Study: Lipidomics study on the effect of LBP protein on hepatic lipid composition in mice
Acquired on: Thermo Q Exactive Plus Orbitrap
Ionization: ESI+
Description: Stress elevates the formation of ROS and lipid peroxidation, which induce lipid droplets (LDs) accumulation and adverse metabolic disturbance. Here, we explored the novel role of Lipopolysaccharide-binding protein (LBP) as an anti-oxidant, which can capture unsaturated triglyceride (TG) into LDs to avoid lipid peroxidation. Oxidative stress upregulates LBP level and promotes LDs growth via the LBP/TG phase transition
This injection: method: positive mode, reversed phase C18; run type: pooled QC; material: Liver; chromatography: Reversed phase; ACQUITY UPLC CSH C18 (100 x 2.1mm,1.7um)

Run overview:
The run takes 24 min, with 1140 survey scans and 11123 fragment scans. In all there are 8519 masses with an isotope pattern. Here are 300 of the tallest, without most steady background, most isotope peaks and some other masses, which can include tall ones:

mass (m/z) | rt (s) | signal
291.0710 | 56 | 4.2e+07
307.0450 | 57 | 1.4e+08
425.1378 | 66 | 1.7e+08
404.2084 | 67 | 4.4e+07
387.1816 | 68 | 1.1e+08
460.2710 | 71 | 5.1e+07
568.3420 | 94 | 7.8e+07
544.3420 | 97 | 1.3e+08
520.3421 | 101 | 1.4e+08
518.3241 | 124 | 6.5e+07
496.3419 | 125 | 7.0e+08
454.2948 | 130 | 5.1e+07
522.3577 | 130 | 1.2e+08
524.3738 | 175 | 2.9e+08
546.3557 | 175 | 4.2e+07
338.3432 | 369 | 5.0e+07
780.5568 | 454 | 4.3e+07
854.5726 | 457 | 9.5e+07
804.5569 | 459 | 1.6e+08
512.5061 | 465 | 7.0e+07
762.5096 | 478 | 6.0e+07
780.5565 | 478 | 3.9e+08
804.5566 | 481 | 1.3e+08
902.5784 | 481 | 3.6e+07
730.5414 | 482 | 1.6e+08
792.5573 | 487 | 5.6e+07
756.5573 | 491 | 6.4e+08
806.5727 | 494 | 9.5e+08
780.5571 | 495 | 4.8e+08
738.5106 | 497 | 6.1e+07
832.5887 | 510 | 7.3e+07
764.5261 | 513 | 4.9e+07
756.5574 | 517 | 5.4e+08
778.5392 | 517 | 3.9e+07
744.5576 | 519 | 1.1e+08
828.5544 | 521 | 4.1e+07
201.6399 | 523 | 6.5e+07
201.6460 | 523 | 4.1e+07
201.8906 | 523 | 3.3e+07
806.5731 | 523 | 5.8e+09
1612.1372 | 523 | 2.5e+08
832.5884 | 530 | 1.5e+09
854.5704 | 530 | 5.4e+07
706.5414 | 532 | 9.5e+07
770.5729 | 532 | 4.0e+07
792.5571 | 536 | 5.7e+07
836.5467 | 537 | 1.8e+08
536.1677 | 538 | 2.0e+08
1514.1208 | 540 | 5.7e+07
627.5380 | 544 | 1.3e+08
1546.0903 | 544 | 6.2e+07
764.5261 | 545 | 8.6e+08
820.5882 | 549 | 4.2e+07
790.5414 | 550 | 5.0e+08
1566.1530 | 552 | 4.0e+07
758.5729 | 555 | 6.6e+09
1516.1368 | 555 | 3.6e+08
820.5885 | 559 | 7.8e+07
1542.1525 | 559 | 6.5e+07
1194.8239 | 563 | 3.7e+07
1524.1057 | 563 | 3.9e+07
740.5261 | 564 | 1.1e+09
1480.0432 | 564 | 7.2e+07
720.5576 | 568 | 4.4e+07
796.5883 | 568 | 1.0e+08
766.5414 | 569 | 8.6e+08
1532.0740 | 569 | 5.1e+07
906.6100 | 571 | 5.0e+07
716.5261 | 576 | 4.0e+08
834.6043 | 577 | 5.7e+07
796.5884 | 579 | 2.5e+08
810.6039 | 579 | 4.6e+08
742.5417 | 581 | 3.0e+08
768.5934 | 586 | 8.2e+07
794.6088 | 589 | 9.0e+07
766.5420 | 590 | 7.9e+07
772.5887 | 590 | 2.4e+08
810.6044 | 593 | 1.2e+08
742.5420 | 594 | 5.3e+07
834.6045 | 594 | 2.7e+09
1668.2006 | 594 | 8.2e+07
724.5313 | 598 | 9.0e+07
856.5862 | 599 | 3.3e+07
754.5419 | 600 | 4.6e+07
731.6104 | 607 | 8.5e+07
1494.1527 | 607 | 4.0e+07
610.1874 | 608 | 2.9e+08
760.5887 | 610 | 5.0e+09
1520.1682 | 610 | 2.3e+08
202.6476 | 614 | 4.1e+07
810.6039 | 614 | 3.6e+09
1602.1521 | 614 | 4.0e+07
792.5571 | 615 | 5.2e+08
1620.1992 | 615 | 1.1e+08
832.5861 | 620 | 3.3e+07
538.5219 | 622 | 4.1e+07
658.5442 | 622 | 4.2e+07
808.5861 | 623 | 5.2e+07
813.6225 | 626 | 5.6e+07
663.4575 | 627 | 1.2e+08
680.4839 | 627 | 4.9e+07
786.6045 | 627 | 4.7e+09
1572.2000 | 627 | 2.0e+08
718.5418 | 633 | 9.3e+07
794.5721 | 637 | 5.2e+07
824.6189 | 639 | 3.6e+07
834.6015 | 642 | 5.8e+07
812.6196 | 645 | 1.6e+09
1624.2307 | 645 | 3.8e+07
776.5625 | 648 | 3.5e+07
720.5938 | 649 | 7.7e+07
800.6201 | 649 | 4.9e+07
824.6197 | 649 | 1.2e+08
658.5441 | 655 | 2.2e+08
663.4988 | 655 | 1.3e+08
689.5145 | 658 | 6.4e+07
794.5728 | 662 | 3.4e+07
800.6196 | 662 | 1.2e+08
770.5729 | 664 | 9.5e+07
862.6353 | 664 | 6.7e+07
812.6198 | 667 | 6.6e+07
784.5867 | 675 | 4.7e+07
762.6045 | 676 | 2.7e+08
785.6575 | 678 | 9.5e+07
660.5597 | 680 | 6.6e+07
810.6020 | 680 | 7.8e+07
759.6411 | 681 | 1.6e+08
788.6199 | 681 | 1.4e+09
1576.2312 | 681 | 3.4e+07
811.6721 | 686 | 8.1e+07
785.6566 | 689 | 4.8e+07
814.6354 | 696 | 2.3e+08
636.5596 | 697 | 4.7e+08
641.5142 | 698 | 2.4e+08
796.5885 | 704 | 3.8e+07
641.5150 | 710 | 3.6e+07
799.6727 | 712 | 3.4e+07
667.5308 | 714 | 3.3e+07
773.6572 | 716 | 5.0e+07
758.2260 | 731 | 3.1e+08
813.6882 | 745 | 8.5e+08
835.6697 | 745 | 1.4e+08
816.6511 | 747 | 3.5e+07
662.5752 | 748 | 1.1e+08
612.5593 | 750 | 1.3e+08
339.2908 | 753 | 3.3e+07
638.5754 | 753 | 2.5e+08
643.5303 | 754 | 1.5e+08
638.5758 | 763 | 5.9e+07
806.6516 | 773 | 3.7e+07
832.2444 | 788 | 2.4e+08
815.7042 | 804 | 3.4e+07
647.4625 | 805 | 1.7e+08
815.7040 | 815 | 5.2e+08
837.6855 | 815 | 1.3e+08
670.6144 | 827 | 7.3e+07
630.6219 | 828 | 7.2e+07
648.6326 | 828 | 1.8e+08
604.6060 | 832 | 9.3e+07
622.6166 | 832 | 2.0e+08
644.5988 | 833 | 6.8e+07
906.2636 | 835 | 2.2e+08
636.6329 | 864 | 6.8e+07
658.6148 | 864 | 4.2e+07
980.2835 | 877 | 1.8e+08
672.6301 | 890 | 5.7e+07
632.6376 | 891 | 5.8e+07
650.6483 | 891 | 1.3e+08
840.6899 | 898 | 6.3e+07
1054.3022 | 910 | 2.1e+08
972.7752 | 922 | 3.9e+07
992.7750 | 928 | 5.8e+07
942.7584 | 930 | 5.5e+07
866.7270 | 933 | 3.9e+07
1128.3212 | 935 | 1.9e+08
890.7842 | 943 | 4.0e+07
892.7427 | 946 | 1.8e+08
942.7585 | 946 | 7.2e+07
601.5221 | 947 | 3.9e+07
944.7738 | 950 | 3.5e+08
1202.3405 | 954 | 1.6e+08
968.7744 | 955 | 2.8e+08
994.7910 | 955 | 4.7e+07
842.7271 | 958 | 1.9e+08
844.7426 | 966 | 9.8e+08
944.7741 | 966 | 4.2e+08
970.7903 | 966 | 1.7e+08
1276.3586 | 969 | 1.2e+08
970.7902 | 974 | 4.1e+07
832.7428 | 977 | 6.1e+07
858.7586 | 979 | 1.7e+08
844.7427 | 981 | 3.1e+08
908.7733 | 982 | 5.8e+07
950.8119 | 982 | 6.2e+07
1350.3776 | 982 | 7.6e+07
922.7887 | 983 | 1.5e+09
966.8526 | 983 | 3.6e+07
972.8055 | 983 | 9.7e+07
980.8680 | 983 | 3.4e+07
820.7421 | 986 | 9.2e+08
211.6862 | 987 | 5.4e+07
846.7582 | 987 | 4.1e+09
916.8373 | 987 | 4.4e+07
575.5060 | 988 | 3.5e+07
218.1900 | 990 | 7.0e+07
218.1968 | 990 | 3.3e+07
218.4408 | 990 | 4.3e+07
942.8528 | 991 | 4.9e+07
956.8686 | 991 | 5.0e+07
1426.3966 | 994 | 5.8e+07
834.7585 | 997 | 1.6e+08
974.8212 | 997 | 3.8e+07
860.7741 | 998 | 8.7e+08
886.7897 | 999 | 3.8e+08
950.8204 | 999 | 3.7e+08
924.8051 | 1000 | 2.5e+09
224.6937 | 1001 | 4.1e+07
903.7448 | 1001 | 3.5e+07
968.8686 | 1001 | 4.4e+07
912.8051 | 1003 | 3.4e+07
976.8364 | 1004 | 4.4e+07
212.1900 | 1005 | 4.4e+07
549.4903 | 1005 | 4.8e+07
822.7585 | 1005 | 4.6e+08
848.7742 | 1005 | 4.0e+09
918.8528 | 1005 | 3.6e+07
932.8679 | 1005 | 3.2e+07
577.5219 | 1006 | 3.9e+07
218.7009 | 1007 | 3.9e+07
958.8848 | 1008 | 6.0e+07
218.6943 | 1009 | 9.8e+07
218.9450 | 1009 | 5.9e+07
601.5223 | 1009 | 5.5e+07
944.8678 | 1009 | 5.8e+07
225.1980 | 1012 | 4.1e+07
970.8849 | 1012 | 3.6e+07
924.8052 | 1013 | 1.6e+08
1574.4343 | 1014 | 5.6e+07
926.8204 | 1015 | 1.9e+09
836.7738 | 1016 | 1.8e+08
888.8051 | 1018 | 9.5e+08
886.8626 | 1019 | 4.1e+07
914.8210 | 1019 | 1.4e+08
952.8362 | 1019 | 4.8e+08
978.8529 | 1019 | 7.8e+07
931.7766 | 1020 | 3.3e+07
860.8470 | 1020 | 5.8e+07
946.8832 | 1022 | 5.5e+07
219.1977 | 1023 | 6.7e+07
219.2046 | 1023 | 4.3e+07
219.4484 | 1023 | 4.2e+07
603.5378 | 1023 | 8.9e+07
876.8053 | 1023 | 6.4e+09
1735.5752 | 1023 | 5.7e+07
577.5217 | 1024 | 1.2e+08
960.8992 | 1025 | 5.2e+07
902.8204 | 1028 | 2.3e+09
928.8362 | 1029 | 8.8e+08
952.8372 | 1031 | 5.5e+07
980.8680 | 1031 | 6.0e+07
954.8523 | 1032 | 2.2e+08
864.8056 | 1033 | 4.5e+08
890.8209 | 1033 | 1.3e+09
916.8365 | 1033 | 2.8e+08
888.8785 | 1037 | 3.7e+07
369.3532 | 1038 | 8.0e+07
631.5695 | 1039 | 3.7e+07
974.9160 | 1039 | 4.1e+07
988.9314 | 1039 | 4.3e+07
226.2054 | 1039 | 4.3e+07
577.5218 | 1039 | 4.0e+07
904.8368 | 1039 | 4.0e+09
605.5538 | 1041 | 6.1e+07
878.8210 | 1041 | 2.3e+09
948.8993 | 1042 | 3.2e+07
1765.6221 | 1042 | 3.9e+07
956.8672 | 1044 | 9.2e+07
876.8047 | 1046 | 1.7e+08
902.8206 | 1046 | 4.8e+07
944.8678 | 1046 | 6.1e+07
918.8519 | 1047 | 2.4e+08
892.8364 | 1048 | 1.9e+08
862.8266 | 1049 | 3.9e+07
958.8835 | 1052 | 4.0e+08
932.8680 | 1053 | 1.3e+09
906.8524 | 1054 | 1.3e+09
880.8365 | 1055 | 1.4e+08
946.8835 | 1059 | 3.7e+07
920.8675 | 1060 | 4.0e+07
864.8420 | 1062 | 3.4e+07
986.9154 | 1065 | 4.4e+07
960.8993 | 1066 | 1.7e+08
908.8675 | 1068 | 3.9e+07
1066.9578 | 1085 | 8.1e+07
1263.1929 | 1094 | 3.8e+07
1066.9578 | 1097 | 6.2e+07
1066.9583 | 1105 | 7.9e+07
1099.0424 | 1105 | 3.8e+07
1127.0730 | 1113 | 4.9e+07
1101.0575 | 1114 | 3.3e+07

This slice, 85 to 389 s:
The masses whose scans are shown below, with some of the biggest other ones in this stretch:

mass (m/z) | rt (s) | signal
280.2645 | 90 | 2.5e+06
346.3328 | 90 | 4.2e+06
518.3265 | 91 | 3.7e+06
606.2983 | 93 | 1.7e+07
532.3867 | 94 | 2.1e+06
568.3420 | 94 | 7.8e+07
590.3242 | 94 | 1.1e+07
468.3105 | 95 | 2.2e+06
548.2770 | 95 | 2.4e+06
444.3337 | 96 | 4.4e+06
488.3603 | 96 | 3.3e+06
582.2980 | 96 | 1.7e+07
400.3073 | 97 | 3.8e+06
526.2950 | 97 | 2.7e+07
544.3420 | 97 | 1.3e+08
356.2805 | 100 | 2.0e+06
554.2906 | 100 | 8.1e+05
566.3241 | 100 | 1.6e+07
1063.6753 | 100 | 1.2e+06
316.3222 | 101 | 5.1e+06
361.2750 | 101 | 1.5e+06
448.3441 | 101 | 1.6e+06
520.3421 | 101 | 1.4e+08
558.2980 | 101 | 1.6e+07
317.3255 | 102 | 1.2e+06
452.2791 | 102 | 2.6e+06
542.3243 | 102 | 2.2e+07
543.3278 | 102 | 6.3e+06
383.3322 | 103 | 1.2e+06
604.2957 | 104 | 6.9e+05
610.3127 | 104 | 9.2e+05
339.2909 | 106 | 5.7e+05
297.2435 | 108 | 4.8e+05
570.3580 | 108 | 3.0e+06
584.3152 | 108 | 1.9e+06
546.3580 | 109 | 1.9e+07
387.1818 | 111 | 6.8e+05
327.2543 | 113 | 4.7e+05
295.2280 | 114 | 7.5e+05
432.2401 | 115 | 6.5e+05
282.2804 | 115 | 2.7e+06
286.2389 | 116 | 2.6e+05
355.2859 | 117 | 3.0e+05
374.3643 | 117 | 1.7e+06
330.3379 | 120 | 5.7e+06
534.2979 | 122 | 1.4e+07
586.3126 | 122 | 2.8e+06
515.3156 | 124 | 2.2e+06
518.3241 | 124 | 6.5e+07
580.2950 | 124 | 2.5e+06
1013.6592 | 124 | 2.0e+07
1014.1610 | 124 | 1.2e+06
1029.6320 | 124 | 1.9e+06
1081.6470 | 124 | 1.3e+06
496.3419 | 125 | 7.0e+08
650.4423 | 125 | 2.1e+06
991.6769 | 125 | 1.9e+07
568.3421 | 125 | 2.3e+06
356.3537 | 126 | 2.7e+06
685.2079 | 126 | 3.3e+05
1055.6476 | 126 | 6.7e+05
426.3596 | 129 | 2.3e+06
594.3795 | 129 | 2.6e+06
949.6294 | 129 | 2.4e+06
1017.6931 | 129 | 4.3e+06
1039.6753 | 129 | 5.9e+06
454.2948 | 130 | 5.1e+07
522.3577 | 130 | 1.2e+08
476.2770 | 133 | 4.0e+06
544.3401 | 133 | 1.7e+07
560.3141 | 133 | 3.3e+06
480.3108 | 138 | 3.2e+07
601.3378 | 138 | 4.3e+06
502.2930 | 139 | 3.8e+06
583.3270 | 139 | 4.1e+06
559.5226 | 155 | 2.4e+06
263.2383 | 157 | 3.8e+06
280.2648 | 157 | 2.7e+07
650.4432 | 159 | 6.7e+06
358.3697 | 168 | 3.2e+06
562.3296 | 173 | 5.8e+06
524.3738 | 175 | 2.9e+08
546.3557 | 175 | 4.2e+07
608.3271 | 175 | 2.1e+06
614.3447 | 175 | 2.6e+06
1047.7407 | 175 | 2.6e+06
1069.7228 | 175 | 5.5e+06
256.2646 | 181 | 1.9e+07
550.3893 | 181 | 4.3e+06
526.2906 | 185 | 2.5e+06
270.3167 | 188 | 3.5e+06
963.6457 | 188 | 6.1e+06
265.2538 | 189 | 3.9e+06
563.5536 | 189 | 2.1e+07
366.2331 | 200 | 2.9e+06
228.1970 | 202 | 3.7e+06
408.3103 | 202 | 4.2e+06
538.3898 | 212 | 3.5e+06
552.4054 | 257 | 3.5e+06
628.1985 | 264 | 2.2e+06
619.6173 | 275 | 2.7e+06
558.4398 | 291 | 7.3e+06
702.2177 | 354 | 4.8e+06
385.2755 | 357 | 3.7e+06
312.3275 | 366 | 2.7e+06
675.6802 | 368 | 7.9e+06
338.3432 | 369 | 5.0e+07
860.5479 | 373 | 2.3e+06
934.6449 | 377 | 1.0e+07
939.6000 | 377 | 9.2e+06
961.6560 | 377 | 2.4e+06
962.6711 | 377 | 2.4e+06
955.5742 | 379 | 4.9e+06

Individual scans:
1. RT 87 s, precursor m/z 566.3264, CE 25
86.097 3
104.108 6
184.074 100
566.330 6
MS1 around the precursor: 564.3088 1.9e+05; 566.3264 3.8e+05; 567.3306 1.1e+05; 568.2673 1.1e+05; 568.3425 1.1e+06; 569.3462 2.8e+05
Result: Best ion formula, uncertain: C28H50NNaO7P+. This ion alone may not settle the call.
Assigned peaks:
- 104.108 C5H14NO+
- 566.330 C28H50NNaO7P+ (precursor)

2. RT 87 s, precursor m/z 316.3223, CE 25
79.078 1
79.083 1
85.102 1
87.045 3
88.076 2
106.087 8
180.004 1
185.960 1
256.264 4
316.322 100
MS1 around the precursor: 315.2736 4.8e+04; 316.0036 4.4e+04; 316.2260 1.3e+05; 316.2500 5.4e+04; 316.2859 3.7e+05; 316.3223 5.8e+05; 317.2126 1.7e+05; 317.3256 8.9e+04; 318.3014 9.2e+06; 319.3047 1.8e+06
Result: The ion is C19H42NO2+.
Assigned peaks:
- 85.102 C6H13+
- 87.045 C4H7O2+
- 88.076 C4H10NO+
- 106.087 C4H12NO2+
- 316.322 C19H42NO2+ (precursor)
Ranked candidates:
- 0.42 2-[2-hydroxyethyl(pentadecyl)amino]ethanol, CCCCCCCCCCCCCCCN(CCO)CCO as [M+H]+
- 0.15 Methyl stearate, CCCCCCCCCCCCCCCCCC(=O)OC as [M+NH4]+
- 0.10 FA 19:0, CCCCCCCCCCCCCCCCCCC(=O)O as [M+NH4]+
- 0.33 none of these

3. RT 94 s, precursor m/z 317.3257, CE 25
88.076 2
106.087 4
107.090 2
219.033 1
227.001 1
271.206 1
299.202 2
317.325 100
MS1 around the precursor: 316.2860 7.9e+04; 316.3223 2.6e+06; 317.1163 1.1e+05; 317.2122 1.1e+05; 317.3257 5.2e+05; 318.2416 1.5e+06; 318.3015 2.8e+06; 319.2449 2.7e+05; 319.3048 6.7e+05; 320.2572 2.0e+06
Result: Best ion formula, uncertain: C19H42NO2+. The selected precursor is its M+1 isotope peak.

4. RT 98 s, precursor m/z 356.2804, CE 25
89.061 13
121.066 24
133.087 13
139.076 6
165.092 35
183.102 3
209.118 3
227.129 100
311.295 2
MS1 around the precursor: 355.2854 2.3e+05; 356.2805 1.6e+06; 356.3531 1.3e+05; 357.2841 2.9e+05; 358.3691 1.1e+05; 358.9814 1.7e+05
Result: The ion is C20H38NO4+.

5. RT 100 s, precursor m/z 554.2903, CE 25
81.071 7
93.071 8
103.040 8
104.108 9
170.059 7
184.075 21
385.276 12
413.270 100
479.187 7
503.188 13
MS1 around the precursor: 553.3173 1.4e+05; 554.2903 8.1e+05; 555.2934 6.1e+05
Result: By mass alone: 104.108 C5H14NO+, 103.040 C4H7O3+, 93.071 C7H9+, 81.071 C6H9+. Formula: undetermined. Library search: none.

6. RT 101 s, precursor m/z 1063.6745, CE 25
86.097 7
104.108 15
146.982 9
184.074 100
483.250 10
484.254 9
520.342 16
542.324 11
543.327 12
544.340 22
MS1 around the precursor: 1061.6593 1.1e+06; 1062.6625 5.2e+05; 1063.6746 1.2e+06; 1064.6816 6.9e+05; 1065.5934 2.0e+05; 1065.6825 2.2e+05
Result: By mass alone: 104.108 C5H14NO+, 86.097 C5H12N+. Commonly read as 104.108 (choline), though other structures fit. Formula: undetermined. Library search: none.

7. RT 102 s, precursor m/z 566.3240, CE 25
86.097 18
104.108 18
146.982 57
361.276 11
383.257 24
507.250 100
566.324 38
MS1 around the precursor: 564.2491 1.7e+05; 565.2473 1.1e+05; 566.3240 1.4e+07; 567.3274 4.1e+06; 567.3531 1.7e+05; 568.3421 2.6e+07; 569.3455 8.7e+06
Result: The ion is C28H50NNaO7P+.

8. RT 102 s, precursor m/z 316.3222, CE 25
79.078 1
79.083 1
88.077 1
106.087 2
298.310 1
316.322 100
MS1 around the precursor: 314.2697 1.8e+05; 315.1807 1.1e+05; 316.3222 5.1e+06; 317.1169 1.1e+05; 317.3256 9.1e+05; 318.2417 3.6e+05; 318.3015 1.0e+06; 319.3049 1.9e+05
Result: Best ion formula, uncertain: C19H42NO2+.

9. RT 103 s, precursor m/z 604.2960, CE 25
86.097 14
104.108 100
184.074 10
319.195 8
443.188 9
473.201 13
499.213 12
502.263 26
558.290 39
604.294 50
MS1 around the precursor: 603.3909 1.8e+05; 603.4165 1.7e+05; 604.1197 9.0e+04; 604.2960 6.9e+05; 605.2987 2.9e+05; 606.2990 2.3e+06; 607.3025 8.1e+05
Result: By mass alone: 104.108 C5H14NO+, 86.097 C5H12N+. Commonly read as 104.108 (choline), though other structures fit. Formula: undetermined. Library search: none.

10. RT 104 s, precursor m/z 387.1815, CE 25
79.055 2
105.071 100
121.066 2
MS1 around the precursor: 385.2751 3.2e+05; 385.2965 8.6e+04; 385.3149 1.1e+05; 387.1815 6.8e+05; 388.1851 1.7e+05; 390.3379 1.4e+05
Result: The ion is C22H27O6+.
Assigned peaks:
- 105.071 C8H9+

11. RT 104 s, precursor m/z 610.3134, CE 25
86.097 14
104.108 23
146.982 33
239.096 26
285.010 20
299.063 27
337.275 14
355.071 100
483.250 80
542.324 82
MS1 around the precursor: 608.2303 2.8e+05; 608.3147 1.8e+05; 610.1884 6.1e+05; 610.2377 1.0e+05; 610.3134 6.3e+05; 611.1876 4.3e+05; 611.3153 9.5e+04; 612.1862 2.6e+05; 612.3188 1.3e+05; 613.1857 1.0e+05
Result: Likely siloxane background ion. A better scan would help confirm this. The spectrum may be mixed.

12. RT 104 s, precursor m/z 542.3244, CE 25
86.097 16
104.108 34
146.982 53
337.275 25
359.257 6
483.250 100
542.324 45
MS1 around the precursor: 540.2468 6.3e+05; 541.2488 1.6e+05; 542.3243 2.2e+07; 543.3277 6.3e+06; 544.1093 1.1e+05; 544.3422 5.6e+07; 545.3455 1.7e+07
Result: The ion is C26H50NNaO7P+. Likely class: Glycerophospholipids.
Assigned peaks:
- 86.097 C5H12N+
- 104.108 C5H14NO+
- 146.982 C2H5NaO4P+
- 337.275 C19H38NaO3+
- 542.324 C26H50NNaO7P+ (precursor)

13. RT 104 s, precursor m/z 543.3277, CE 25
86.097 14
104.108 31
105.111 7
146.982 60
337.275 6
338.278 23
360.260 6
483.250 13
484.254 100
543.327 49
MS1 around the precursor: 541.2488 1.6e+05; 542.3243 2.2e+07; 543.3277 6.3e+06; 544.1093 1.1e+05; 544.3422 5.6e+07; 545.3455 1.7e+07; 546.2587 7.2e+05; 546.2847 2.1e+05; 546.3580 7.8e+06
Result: The ion is C26H50NNaO7P+. The selected precursor is its M+1 isotope peak.

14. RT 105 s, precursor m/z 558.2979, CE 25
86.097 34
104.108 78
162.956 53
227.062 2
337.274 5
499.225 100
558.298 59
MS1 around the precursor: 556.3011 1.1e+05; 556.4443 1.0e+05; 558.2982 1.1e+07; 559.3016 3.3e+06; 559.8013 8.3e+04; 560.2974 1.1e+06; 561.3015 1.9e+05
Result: Appears at about the same time as scan 12, and the two masses fit one molecule, C26H50NO7P, as [M+Na]+ there and [M+K]+ here. Likely the lipid LPC 18:2 (C26H50NO7P, [M+K]+).
Assigned peaks:
- 86.097 C5H12N+
- 104.108 C5H14NO+
- 162.956 C2H5KO4P+
- 499.225 C23H41KO7P+
- 558.298 C26H50KNO7P+ (precursor)

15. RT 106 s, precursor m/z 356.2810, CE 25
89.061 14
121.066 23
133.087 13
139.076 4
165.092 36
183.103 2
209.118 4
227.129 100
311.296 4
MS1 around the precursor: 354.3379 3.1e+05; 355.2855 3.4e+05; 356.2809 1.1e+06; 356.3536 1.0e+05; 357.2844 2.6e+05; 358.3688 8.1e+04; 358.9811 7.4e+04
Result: The ion is C20H38NO4+.
Assigned peaks:
- 121.066 C8H9O+
- 139.076 C8H11O2+
- 165.092 C10H13O2+
- 227.129 C12H19O4+

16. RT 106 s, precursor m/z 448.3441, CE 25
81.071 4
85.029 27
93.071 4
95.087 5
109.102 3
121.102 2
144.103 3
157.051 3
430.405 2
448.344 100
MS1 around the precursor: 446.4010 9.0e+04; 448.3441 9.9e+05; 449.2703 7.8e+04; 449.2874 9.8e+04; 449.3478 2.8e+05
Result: C27H45NO4, [M+H]+: CAR 20:4 or an isomer (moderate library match). Double-bond position and branching are not determined.
Assigned peaks:
- 81.071 C6H9+
- 85.029 C4H5O2+
- 93.071 C7H9+
- 95.087 C7H11+
- 109.102 C8H13+
- 121.102 C9H13+
- 144.103 C7H14NO2+
- 157.051 C7H9O4+
- 448.344 C27H46NO4+ (precursor)

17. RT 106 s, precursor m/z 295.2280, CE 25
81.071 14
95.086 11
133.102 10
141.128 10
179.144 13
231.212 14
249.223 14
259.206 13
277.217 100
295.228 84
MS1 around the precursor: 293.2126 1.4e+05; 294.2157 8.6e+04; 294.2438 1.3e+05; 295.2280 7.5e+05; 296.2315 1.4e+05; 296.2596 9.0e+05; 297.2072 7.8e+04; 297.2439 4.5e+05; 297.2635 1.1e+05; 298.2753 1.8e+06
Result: The ion is C18H31O3+.

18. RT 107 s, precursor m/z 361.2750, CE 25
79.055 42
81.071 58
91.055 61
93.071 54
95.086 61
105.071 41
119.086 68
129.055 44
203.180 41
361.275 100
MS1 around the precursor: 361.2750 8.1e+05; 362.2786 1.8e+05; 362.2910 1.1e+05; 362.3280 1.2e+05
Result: The ion is C23H37O3+.
Assigned peaks:
- 79.055 C6H7+
- 81.071 C6H9+
- 91.055 C7H7+
- 93.071 C7H9+
- 95.086 C7H11+
- 105.071 C8H9+
- 119.086 C9H11+
- 129.055 C6H9O3+
- 203.180 C15H23+
- 361.275 C23H37O3+ (precursor)

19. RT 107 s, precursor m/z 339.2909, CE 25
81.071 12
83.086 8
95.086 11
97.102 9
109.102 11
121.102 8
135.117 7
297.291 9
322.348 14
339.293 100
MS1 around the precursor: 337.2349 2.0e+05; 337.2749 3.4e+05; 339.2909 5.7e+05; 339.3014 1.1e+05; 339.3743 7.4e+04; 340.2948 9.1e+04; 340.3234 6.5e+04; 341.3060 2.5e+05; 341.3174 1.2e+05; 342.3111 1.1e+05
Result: The ion is C21H39O3+.
Assigned peaks:
- 81.071 C6H9+
- 83.086 C6H11+
- 95.086 C7H11+
- 97.102 C7H13+
- 109.102 C8H13+
- 121.102 C9H13+
- 135.117 C10H15+
- 339.293 C21H39O3+ (precursor)

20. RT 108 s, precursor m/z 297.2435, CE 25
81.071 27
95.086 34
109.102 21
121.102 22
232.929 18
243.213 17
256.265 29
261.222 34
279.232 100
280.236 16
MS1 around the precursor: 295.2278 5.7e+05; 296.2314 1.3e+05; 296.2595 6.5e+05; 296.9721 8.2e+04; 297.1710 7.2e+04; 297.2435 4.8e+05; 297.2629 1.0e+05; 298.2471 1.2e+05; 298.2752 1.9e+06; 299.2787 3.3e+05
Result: The ion is C18H33O3+.

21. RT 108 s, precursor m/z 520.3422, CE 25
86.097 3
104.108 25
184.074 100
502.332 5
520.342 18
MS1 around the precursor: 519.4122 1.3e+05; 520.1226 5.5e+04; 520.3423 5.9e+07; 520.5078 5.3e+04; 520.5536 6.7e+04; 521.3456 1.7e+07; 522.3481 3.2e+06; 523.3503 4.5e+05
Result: Elutes with scan 14, and the two masses fit one molecule, C26H50NO7P, as [M+K]+ there and [M+H]+ here. Level 3: LPC 18:2 | C26H50NO7P | [M+H]+. The chain is known only by its carbons and double bonds.
Assigned peaks:
- 104.108 C5H14NO+
- 184.074 C5H15NO4P+
- 502.332 C26H49NO6P+
- 520.342 C26H51NO7P+ (precursor)

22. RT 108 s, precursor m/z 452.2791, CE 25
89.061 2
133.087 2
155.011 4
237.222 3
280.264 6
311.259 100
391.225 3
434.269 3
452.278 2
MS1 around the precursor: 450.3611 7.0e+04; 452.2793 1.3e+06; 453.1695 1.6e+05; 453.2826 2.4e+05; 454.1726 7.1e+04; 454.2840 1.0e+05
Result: lysophosphatidylethanolamine; LPE 16:1; C21H42NO7P; [M+H]+.

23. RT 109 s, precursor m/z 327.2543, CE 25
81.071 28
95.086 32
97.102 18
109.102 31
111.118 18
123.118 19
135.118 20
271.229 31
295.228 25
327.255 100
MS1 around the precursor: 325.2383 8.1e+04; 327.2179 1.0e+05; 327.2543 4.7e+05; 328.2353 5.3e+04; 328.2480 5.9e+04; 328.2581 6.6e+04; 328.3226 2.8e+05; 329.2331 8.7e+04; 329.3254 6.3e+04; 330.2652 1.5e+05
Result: By mass alone: 135.118 C10H15+, 123.118 C9H15+, 111.118 C8H15+, 109.102 C8H13+, 97.102 C7H13+, 95.086 C7H11+, 81.071 C6H9+. Formula: undetermined. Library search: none.

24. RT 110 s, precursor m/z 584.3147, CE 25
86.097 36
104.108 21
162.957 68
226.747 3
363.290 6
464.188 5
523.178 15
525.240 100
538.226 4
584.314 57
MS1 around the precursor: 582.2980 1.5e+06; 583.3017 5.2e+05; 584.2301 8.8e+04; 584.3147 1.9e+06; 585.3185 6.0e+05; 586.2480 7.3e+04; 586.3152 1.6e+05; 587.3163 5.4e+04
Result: Best ion formula, uncertain: C28H52KNO7P+. This ion alone may not settle the call.
Assigned peaks:
- 86.097 C5H12N+
- 104.108 C5H14NO+
- 162.957 C2H5KO4P+
- 584.314 C28H52KNO7P+ (precursor)

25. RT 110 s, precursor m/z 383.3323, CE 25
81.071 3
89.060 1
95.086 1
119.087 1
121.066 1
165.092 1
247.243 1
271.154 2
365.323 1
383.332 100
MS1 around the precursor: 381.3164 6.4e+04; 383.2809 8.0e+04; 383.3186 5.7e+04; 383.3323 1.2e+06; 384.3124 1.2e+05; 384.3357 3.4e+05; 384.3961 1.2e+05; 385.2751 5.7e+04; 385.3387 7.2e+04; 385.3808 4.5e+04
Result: The ion is C27H43O+.
Assigned peaks:
- 81.071 C6H9+
- 95.086 C7H11+
- 119.087 C9H11+
- 121.066 C8H9O+
- 365.323 C27H41+
- 383.332 C27H43O+ (precursor)
Ranked candidates:
- 0.33 3,5-cholestadien-7-one, CC(C)CCCC(C)C1CCC2C3C(=O)C=C4C=CCCC4(C)C3CCC12C as [M+H]+
- 0.07 CC(C)CCCC(C)C1CCC2C3C(C=O)=C4C=CCCC4(C)C3CCC12C as [M+H]+
- 0.05 CC(C)CCCC(C)C1CCC2C3C=CC4=CC(O)C=CC4(C)C3CCC12C as [M+H]+
- 0.04 7-Oxocholesterol, CC(C)CCCC(C)C1CCC2C3C(=O)C=C4CC(O)CCC4(C)C3CCC12C as [M+H-H2O]+
- 0.51 none of these

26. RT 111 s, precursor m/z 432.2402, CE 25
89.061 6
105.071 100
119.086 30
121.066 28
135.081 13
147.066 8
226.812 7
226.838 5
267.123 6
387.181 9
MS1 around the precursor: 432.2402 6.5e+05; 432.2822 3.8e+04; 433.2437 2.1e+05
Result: C24H34NO6+; most likely C24H30O6 as [M+NH4]+. No structure assigned.
Assigned peaks:
- 105.071 C8H9+
- 119.086 C9H11+
- 121.066 C8H9O+
- 135.081 C9H11O+
- 147.066 C6H11O4+

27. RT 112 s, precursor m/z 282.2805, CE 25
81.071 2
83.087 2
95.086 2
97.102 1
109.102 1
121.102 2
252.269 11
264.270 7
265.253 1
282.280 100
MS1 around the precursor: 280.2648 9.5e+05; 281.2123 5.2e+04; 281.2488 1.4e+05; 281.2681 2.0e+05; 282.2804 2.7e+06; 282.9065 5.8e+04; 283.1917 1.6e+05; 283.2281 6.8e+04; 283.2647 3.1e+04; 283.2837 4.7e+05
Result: Likely the lipid SPB 18:1;O2 (C18H37NO2, [M+H-H2O]+).

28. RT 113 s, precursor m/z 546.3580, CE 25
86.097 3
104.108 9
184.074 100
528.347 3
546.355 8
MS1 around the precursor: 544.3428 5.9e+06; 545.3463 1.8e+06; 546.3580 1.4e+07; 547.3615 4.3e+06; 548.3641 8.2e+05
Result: Level 3: LPC 20:3 | C28H52NO7P | [M+H]+.
Assigned peaks:
- 104.108 C5H14NO+
- 184.074 C5H15NO4P+
- 546.355 C28H53NO7P+ (precursor)

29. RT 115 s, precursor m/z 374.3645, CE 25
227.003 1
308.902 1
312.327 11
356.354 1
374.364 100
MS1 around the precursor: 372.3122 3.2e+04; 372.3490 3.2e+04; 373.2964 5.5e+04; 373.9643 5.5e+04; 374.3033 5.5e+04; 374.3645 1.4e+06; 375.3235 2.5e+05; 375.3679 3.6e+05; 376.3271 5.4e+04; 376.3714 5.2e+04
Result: Best ion formula, uncertain: C22H48NO3+.

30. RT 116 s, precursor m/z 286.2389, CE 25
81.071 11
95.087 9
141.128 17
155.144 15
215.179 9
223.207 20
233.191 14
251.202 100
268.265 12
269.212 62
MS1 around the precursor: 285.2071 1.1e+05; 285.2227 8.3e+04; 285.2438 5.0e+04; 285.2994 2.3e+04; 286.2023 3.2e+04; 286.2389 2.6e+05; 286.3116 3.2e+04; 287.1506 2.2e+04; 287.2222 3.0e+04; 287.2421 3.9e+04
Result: C16H32NO3+; most likely C16H28O3 as [M+NH4]+. No structure assigned.
Assigned peaks:
- 81.071 C6H9+
- 95.087 C7H11+
- 141.128 C9H17O+
- 155.144 C10H19O+
- 223.207 C15H27O+
- 233.191 C16H25O+
- 251.202 C16H27O2+

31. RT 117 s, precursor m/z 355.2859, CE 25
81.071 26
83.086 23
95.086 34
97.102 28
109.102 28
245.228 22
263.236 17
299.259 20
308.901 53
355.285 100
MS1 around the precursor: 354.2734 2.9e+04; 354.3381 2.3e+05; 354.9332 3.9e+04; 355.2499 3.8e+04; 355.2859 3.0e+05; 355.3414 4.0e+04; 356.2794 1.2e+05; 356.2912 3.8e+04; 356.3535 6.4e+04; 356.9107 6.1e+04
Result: By mass alone: 109.102 C8H13+, 97.102 C7H13+, 95.086 C7H11+, 83.086 C6H11+, 81.071 C6H9+. Formula: undetermined. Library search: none.

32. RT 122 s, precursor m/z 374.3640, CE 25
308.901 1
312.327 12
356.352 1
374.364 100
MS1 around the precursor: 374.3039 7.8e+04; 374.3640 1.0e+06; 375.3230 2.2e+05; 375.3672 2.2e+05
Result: Best ion formula, uncertain: C22H48NO3+.

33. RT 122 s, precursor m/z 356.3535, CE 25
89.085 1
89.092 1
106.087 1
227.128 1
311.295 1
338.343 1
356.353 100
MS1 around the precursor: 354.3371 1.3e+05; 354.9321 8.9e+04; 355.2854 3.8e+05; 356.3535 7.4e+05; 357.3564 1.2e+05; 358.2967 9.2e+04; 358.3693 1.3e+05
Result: The ion is C22H46NO2+. A better scan would help confirm this.

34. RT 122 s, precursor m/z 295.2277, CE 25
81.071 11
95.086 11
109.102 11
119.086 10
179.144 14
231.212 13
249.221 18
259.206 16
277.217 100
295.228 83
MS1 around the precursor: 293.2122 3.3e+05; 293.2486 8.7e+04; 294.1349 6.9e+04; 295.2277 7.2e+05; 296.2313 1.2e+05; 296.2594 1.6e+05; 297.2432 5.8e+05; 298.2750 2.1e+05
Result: C18H31O3+; most likely C18H30O3 as [M+H]+. No structure assigned.

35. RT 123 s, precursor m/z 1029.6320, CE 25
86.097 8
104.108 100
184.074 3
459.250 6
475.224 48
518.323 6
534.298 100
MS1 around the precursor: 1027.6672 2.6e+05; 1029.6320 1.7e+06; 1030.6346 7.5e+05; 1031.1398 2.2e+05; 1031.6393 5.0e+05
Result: The ion is C48H100KN2O14P2+. This ion alone may not settle the call.
Assigned peaks:
- 86.097 C5H12N+
- 104.108 C5H14NO+

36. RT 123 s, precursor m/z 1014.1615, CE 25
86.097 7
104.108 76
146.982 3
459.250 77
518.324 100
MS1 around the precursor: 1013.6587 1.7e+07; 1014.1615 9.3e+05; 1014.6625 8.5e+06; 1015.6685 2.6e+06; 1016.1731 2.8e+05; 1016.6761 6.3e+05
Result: By mass alone: 104.108 C5H14NO+, 86.097 C5H12N+. Commonly read as 104.108 (choline), though other structures fit. Formula: undetermined. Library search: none.

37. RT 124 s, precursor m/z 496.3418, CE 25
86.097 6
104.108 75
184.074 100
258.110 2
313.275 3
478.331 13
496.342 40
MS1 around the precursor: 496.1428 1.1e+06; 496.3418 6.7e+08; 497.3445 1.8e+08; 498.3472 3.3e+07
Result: Lipid: LPC 16:0 (C24H50NO7P, [M+H]+). The spectrum gives chain length, not branching or attachment site.
Assigned peaks:
- 86.097 C5H12N+
- 104.108 C5H14NO+
- 184.074 C5H15NO4P+
- 478.331 C24H49NO6P+
- 496.342 C24H51NO7P+ (precursor)

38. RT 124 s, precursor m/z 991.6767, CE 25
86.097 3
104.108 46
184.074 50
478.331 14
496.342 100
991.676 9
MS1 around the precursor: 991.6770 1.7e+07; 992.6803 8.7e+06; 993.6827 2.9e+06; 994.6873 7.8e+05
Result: Appears at about the same time as scan 37, and the two masses fit one molecule, C24H50NO7P, as [M+H]+ there and [2M+H]+ here. So this ion is probably C48H101N2O14P2+.
Assigned peaks:
- 104.108 C5H14NO+
- 184.074 C5H15NO4P+
- 478.331 C28H46O6+•
- 991.676 C48H101N2O14P2+ (precursor)

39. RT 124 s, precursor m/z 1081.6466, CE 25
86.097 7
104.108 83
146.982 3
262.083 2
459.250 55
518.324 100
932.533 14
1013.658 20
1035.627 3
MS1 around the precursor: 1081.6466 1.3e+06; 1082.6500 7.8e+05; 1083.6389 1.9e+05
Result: By mass alone: 104.108 C5H14NO+, 86.097 C5H12N+. Commonly read as 104.108 (choline), though other structures fit. Formula: undetermined. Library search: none.

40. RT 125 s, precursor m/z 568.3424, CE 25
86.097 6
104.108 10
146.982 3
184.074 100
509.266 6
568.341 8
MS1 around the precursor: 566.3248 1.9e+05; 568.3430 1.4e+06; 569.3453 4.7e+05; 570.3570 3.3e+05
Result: Likely the lipid LPC 22:6 (C30H50NO7P, [M+H]+).
Assigned peaks:
- 86.097 C5H12N+
- 104.108 C5H14NO+
- 184.074 C5H15NO4P+
- 568.341 C30H51NO7P+ (precursor)

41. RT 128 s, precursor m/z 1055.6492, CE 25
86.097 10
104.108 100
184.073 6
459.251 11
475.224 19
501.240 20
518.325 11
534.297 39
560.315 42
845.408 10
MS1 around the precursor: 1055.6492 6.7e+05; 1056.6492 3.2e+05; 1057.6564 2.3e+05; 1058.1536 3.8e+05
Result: By mass alone: 104.108 C5H14NO+, 86.097 C5H12N+. Commonly read as 104.108 (choline), though other structures fit. Formula: undetermined. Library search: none.

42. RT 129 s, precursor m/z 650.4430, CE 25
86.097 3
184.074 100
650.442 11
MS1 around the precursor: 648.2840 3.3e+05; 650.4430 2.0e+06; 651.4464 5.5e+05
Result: The ion is C33H65NO9P+.
Assigned peaks:
- 184.074 C5H15NO4P+
- 650.442 C33H65NO9P+ (precursor)

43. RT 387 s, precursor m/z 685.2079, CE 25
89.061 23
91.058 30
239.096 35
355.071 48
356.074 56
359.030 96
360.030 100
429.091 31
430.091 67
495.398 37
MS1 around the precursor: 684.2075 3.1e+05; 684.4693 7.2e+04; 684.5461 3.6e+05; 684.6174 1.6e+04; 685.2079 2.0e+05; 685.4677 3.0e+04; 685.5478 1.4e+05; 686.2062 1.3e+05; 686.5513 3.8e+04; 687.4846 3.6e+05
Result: Likely siloxane background ion.

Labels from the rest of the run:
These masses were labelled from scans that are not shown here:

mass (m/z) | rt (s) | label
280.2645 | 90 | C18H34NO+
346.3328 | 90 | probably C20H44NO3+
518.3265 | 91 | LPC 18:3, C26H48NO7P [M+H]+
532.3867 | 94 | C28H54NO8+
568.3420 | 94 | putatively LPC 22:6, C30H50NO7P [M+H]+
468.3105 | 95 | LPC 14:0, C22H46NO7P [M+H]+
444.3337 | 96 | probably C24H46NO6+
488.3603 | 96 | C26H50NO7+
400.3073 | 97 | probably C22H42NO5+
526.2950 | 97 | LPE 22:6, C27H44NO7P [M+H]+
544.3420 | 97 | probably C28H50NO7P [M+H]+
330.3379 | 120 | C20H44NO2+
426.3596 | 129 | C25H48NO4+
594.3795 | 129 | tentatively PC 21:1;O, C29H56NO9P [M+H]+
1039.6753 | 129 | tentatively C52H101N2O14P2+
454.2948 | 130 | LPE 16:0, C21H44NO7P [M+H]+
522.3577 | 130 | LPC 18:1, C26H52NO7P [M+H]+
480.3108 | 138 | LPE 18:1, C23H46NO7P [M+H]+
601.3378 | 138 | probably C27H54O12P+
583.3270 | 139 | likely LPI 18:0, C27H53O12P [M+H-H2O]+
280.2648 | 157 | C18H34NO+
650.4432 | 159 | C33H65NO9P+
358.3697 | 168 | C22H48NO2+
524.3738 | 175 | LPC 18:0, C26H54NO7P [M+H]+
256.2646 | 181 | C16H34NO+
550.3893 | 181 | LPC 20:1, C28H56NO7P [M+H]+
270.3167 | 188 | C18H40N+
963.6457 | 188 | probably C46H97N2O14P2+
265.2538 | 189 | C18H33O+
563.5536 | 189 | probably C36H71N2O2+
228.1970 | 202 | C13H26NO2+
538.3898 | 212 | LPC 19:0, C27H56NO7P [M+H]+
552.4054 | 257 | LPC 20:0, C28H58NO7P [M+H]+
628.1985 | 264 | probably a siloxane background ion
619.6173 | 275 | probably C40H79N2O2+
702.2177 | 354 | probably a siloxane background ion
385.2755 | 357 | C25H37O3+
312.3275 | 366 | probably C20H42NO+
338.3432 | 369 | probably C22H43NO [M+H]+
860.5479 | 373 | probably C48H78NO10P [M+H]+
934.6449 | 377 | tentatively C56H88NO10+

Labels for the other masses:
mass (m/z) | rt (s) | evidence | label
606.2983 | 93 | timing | probably [M+K]+ of the molecule that gives 568.3420 (putatively LPC 22:6)
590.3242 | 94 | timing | probably [M+Na]+ of the molecule that gives 568.3420 (putatively LPC 22:6)
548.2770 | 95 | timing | probably [M+Na]+ of the molecule that gives 526.2950 (LPE 22:6)
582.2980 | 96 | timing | probably [M+K]+ of the molecule that gives 544.3420 (C28H50NO7P)
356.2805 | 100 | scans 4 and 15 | probably C20H38NO4+
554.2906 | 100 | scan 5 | not assigned
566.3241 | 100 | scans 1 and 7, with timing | probably [M+Na]+ of the molecule that gives 544.3420 (C28H50NO7P)
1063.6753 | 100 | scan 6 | not assigned
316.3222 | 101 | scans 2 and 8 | C19H42NO2+
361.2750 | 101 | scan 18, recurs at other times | C23H37O3+ (perhaps background, or a peak's tail)
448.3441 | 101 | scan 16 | tentatively CAR 20:4 or an isomer, C27H45NO4 [M+H]+
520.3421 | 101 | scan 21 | LPC 18:2, C26H50NO7P [M+H]+
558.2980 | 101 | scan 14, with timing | probably [M+K]+ of the molecule that gives 520.3421 (LPC 18:2)
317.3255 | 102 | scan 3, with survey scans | probably an isotope peak of 316.3222
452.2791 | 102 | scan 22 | LPE 16:1, C21H42NO7P [M+H]+
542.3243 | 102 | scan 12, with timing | probably [M+Na]+ of the molecule that gives 520.3421 (LPC 18:2)
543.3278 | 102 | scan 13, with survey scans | probably an isotope peak of 542.3243
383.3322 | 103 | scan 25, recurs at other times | C27H43O+ (perhaps background, or a peak's tail)
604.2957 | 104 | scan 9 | not assigned
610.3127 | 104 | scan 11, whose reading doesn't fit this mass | not assigned
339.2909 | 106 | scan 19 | C21H39O3+
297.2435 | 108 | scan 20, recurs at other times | probably C18H33O3+ (perhaps background, or a peak's tail)
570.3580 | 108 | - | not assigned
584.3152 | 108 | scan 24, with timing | probably [M+K]+ of the molecule that gives 546.3580 (LPC 20:3)
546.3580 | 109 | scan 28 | LPC 20:3, C28H52NO7P [M+H]+
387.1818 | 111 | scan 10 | C22H27O6+
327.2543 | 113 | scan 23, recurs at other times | not assigned (perhaps background, or a peak's tail)
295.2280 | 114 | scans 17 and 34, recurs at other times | probably C18H30O3 [M+H]+ (perhaps background, or a peak's tail)
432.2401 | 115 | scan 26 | probably C24H30O6 [M+NH4]+
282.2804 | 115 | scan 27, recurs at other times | likely SPB 18:1;O2, C18H37NO2 [M+H-H2O]+ (perhaps background, or a peak's tail)
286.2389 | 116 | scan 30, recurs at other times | probably C16H28O3 [M+NH4]+ (perhaps background, or a peak's tail)
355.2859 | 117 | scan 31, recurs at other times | not assigned (perhaps background, or a peak's tail)
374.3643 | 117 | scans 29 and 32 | tentatively C22H48NO3+
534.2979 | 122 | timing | probably [M+K]+ of the molecule that gives 496.3419 (LPC 16:0)
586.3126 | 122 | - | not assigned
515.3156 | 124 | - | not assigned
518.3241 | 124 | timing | probably [M+Na]+ of the molecule that gives 496.3419 (LPC 16:0)
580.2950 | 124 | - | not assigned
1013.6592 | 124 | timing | probably [2M+Na]+ of the molecule that gives 496.3419 (LPC 16:0)
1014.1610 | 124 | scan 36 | not assigned
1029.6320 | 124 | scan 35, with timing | probably [2M+K]+ of the molecule that gives 496.3419 (LPC 16:0)
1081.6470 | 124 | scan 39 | not assigned
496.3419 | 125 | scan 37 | LPC 16:0, C24H50NO7P [M+H]+
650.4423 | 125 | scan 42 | C33H65NO9P+
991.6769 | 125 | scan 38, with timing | probably [2M+H]+ of the molecule that gives 496.3419 (LPC 16:0)
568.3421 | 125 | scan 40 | likely LPC 22:6, C30H50NO7P [M+H]+
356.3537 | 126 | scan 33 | probably C22H46NO2+
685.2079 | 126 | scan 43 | probably a siloxane background ion
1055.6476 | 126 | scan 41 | not assigned
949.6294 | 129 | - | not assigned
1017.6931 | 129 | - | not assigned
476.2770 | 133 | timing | probably [M+Na]+ of the molecule that gives 454.2948 (LPE 16:0)
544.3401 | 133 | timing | probably [M+Na]+ of the molecule that gives 522.3577 (LPC 18:1)
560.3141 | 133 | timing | probably [M+K]+ of the molecule that gives 522.3577 (LPC 18:1)
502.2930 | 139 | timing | probably [M+Na]+ of the molecule that gives 480.3108 (LPE 18:1)
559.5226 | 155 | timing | probably [2M+H]+ of the molecule that gives 280.2648 (C18H33NO)
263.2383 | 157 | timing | probably [M+H-NH3]+ of the molecule that gives 280.2648 (C18H33NO)
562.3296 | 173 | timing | probably [M+K]+ of the molecule that gives 524.3738 (LPC 18:0)
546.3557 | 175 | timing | probably [M+Na]+ of the molecule that gives 524.3738 (LPC 18:0)
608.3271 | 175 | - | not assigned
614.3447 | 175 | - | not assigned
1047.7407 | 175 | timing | probably [2M+H]+ of the molecule that gives 524.3738 (LPC 18:0)
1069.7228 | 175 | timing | probably [2M+Na]+ of the molecule that gives 524.3738 (LPC 18:0)
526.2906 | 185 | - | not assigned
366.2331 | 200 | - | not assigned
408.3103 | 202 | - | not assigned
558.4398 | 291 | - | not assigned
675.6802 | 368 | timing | probably [2M+H]+ of the molecule that gives 338.3432 (C22H43NO)
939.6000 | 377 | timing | probably [M+Na]+ of the molecule that gives 934.6449 (tentatively C56H84O10)
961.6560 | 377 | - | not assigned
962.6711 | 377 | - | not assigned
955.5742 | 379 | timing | probably [M+K]+ of the molecule that gives 934.6449 (tentatively C56H84O10)

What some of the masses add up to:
- At 94 s, 3 masses probably come from one molecule, putatively LPC 22:6 (C30H50NO7P): 568.3420 [M+H]+, 590.3242 [M+Na]+ and 606.2983 [M+K]+.
- At 97 s, 2 masses probably come from one molecule, LPE 22:6 (C27H44NO7P): 526.2950 [M+H]+ and 548.2770 [M+Na]+.
- At 97 s, 3 masses probably come from one molecule, C28H50NO7P: 544.3420 [M+H]+, 566.3241 [M+Na]+ and 582.2980 [M+K]+.
- At 101 s, 3 masses probably come from one molecule, LPC 18:2 (C26H50NO7P): 520.3421 [M+H]+, 542.3243 [M+Na]+ and 558.2980 [M+K]+.
- At 109 s, 2 masses probably come from one molecule, LPC 20:3 (C28H52NO7P): 546.3580 [M+H]+ and 584.3152 [M+K]+.
- At 125 s, 6 masses probably come from one molecule, LPC 16:0 (C24H50NO7P): 496.3419 [M+H]+, 518.3241 [M+Na]+, 534.2979 [M+K]+, 991.6769 [2M+H]+, 1013.6592 [2M+Na]+ and 1029.6320 [2M+K]+.
- At 130 s, 3 masses probably come from one molecule, LPC 18:1 (C26H52NO7P): 522.3577 [M+H]+, 544.3401 [M+Na]+ and 560.3141 [M+K]+.
- At 130 s, 2 masses probably come from one molecule, LPE 16:0 (C21H44NO7P): 454.2948 [M+H]+ and 476.2770 [M+Na]+.
- At 138 s, 2 masses probably come from one molecule, LPE 18:1 (C23H46NO7P): 480.3108 [M+H]+ and 502.2930 [M+Na]+.
- At 157 s, 3 masses probably come from one molecule, C18H33NO: 280.2648 [M+H]+, 559.5226 [2M+H]+ and 263.2383 [M+H-NH3]+.
- At 175 s, 5 masses probably come from one molecule, LPC 18:0 (C26H54NO7P): 524.3738 [M+H]+, 546.3557 [M+Na]+, 562.3296 [M+K]+, 1047.7407 [2M+H]+ and 1069.7228 [2M+Na]+.
- At 369 s, 2 masses probably come from one molecule, C22H43NO: 338.3432 [M+H]+ and 675.6802 [2M+H]+.
- At 377 s, 3 masses probably come from one molecule, C56H84O10: 934.6449 [M+NH4]+, 939.6000 [M+Na]+ and 955.5742 [M+K]+.